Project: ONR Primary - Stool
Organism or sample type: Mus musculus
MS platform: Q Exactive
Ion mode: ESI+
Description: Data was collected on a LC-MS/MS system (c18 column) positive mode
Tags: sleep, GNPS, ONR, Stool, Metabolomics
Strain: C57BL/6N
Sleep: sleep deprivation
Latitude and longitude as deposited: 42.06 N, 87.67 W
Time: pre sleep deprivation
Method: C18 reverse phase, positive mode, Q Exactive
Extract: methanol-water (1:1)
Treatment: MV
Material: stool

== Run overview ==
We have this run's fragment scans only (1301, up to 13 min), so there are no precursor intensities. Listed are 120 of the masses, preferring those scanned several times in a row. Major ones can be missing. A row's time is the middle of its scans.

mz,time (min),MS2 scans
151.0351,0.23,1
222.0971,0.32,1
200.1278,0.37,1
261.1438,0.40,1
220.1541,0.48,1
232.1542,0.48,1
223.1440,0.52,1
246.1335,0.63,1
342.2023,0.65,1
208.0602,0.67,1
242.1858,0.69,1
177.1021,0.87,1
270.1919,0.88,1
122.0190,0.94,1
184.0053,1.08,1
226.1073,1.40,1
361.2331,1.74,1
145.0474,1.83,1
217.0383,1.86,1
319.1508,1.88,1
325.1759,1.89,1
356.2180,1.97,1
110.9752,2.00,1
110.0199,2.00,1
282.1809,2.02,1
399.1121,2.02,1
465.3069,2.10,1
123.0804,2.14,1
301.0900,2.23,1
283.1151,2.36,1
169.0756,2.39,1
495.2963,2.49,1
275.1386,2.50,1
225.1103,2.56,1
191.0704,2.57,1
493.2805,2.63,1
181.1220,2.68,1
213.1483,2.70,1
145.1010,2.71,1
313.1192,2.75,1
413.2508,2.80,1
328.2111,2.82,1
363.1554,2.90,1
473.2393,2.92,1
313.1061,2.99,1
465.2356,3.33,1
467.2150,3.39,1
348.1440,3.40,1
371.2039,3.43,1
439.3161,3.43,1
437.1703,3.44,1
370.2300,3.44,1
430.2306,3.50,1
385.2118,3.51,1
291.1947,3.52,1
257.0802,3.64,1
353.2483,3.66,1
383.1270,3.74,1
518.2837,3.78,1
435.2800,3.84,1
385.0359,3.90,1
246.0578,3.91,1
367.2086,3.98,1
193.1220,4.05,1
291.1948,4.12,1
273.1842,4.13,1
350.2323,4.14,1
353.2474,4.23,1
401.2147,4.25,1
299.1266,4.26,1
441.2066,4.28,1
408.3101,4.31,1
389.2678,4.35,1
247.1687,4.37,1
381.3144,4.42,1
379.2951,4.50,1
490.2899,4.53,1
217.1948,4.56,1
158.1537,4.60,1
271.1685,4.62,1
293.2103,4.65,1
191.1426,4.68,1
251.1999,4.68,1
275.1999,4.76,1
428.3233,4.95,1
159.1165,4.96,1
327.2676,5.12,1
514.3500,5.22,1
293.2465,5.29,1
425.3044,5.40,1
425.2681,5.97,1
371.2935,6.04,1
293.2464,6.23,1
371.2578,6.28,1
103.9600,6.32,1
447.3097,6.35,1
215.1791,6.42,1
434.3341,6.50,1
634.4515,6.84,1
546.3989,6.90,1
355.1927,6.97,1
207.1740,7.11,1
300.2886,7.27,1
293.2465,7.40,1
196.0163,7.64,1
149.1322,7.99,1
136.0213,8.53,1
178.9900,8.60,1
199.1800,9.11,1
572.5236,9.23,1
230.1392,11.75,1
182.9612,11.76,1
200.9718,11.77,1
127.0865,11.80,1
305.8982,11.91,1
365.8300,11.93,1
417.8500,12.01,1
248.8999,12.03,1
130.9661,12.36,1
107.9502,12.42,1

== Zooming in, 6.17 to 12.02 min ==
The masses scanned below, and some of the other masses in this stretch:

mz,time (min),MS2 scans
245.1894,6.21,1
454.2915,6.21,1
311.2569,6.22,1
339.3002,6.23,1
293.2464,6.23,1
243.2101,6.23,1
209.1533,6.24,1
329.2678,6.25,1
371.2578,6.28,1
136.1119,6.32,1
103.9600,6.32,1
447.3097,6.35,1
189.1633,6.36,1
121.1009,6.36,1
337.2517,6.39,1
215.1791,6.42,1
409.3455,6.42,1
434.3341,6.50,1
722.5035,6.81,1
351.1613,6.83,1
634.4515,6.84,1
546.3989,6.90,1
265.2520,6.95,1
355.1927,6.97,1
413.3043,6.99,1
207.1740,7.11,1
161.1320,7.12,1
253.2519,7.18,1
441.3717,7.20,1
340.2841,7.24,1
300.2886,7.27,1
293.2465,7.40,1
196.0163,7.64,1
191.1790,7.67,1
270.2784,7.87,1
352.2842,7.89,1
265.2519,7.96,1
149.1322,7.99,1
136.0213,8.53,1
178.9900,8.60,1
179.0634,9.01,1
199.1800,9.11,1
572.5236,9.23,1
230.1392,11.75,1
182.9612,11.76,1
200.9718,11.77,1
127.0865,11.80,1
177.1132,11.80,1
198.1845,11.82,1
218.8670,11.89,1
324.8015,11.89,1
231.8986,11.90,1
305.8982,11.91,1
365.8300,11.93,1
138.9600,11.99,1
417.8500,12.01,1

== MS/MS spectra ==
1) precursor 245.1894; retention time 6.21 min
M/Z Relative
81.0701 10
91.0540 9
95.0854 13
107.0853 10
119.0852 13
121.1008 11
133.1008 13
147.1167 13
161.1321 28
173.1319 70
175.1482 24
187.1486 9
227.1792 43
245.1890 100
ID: The ion is C17H25O+.

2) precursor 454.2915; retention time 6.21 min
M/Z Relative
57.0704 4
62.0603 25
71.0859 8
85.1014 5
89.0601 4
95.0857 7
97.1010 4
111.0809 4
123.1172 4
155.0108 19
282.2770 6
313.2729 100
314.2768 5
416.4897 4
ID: Level 3: LPE 16:0 | C21H44NO7P | [M+H]+.

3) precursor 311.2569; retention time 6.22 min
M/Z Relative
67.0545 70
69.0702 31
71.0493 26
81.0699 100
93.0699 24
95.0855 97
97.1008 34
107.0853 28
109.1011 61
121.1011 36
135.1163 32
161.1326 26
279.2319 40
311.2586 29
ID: The ion is C19H35O3+. Class: Fatty Acyls.

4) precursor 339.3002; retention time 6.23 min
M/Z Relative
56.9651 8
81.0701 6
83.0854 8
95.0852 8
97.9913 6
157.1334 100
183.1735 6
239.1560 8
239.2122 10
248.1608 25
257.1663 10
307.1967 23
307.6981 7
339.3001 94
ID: Fragment formulas: 239.2122 C14H27N2O+, 157.1334 C8H17N2O+, 95.0852 C7H11+. Best ion formula, uncertain: C20H39N2O2+.

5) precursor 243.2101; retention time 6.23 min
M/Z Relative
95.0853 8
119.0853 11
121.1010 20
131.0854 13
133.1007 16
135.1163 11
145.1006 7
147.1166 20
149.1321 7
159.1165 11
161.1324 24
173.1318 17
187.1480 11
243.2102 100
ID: Assigned ions: 161.1324 C12H17+, 147.1166 C11H15+, 121.1010 C9H13+. The ion is C18H27+.

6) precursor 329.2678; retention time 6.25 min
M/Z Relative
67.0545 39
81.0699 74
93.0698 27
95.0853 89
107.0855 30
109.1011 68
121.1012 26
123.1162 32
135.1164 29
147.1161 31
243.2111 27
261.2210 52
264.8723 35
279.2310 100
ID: C19H37O4+; most likely C19H36O4 as [M+H]+. No structure assigned.

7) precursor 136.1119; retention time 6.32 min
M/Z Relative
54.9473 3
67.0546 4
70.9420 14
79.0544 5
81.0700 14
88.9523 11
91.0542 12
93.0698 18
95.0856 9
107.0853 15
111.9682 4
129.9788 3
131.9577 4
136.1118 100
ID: Fragments: 107.0853 C8H11+, 95.0856 C7H11+, 93.0698 C7H9+, 91.0542 C7H7+, 81.0700 C6H9+, 79.0544 C6H7+. The ion is C9H14N+.

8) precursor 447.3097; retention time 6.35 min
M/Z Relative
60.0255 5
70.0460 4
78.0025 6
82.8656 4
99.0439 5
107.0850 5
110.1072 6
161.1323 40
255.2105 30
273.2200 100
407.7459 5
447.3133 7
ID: C27H43O5+; most likely C27H42O5 as [M+H]+. No structure assigned.

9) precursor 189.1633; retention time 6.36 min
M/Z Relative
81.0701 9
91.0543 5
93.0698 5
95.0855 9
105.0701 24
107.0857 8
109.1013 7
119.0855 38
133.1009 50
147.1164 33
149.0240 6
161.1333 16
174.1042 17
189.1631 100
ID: Fragments: 147.1164 C11H15+, 133.1009 C10H13+, 119.0855 C9H11+. The ion is C14H21+.
Structure candidates for C14H22O [M+H-H2O]+, most likely first: C=C(C)C1CCC2(C)CCC(O)C=C2C1 9%; CC1=CC2(C=CC(C)O2)C(C(C)C)CC1 3%; 7,7-dimethyl-6-methylidenetricyclo[6.2.1.01,5]undecan-3-ol, C=C1C2CC(O)CC23CCC(C3)C1(C)C 3%; something else 85%

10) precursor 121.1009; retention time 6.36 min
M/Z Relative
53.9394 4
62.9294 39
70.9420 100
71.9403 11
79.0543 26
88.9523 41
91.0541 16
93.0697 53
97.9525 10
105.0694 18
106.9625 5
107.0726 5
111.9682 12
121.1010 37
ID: Mass differences fit C2H4 to 93.0697, C3H6 to 79.0543. The ion is C9H13+. Much of the strong signal is not assigned to this ion.

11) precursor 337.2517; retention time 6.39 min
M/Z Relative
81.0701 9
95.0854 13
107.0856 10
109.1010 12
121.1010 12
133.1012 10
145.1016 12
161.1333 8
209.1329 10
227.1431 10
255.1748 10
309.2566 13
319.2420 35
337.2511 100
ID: Best ion formula, uncertain: C24H33O+.

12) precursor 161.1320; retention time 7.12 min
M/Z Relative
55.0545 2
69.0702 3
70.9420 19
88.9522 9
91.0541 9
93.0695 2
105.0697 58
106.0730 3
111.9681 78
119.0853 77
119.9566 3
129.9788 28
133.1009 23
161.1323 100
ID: Mass differences fit C2H4 to 133.1009, C3H6 to 119.0853, C4H8 to 105.0697. The ion is C12H17+.
Structure candidates for C12H18O [M+H-H2O]+, most likely first: CC1(C)C2CC=C(C3(O)CC3)C1C2 6%; 2-ethenyl-6-ethylidenebicyclo[2.2.2]octan-2-ol, C=CC1(O)CC2CCC1C(=CC)C2 6%; something else 88%

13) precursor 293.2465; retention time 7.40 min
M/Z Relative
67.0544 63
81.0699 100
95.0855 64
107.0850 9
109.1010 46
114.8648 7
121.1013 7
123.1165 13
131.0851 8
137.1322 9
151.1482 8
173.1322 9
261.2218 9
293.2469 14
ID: The ion is C19H33O2+. Class: Fatty Acyls.

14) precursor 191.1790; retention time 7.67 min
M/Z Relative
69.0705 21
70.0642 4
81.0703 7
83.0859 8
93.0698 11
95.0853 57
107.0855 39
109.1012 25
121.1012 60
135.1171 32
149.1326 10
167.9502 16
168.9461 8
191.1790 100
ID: Fragment formulas: 135.1171 C10H15+, 121.1012 C9H13+, 109.1012 C8H13+, 107.0855 C8H11+, 95.0853 C7H11+, 69.0705 C5H9+. The ion is C14H23+.

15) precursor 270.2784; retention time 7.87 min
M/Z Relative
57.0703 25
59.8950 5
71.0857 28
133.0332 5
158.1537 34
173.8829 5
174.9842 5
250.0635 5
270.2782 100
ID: C17H36NO+; most likely C17H35NO as [M+H]+. No structure assigned.
Structure candidates for C17H35NO [M+H]+, most likely first: N,N-bis(2-ethylhexyl)formamide, CCCCC(CC)CN(C=O)CC(CC)CCCC 28%; N,N-dioctylformamide, CCCCCCCCN(C=O)CCCCCCCC 6%; N-octylnonanamide, CCCCCCCCNC(=O)CCCCCCCC 4%; something else 62%

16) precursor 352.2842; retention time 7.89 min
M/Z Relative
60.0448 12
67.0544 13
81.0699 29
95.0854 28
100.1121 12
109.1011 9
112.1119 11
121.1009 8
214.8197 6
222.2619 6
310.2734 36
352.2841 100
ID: The ion is C21H38NO3+.

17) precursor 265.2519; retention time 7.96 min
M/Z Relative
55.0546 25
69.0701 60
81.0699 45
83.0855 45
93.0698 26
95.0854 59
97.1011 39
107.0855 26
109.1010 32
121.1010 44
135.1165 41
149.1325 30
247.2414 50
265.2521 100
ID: Fragment formulas: 247.2414 C18H31+, 95.0854 C7H11+, 81.0699 C6H9+, 69.0701 C5H9+. [M+H-H2O]+ of FA 18:1, C18H34O2; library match, given at the level the spectrum supports. Belongs to fatty acid.

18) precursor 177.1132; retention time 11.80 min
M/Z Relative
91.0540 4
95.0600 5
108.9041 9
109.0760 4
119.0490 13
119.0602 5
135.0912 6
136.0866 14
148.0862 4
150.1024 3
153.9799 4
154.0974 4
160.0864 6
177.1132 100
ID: The ion is C9H13N4+.

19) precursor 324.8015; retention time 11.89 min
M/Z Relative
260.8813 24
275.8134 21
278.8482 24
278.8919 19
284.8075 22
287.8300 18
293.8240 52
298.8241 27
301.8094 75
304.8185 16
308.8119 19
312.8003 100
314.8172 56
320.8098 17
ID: Reads as inorganic or metal-containing ion.

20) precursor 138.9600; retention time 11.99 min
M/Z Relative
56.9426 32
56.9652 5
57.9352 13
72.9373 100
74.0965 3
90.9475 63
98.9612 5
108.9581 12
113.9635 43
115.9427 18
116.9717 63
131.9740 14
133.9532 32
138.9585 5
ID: Reads as inorganic or metal-containing ion.

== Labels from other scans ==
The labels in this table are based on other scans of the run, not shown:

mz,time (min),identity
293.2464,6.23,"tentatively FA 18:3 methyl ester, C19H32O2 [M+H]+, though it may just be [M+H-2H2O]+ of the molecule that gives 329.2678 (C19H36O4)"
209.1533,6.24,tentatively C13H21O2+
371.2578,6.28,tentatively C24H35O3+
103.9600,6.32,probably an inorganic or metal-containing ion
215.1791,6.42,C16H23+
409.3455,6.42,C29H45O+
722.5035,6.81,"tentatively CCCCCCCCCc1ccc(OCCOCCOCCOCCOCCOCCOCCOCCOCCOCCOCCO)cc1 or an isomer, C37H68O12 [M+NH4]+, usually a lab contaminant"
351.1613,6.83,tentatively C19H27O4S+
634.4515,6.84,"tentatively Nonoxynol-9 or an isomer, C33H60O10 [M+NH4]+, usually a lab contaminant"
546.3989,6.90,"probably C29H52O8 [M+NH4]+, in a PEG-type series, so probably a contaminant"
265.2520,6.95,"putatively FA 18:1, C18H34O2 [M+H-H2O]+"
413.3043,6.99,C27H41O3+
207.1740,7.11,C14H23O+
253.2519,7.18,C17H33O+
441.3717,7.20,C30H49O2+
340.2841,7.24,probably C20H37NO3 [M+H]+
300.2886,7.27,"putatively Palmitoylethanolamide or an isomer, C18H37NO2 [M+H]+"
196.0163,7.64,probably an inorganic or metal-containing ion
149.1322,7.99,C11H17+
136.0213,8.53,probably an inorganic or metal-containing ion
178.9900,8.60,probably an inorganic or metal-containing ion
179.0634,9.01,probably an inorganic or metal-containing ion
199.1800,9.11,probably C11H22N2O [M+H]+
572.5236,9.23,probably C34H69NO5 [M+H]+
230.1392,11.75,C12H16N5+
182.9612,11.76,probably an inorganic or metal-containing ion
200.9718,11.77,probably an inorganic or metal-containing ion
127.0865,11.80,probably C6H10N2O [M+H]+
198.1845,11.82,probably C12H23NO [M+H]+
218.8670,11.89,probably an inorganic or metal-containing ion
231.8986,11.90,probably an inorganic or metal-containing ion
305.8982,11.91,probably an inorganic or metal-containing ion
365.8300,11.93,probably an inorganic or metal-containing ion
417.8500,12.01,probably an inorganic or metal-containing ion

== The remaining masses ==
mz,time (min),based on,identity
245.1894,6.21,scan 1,C17H25O+
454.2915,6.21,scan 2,"LPE 16:0, C21H44NO7P [M+H]+"
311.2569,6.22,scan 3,C19H35O3+
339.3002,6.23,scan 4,tentatively C20H39N2O2+
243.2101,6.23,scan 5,C18H27+
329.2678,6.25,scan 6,probably C19H36O4 [M+H]+
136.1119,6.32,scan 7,C9H14N+
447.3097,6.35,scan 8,probably C27H42O5 [M+H]+
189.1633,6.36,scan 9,C14H21+
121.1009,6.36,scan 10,probably C9H13+ (the spectrum may be mixed)
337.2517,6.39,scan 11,tentatively C24H33O+
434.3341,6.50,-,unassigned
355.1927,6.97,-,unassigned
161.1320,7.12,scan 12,C12H17+
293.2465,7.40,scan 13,C19H33O2+
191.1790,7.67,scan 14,C14H23+
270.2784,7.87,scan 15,probably C17H35NO [M+H]+
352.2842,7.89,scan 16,C21H38NO3+
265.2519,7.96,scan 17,"putatively FA 18:1, C18H34O2 [M+H-H2O]+"
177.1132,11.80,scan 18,C9H13N4+
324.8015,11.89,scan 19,probably an inorganic or metal-containing ion
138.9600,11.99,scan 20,probably an inorganic or metal-containing ion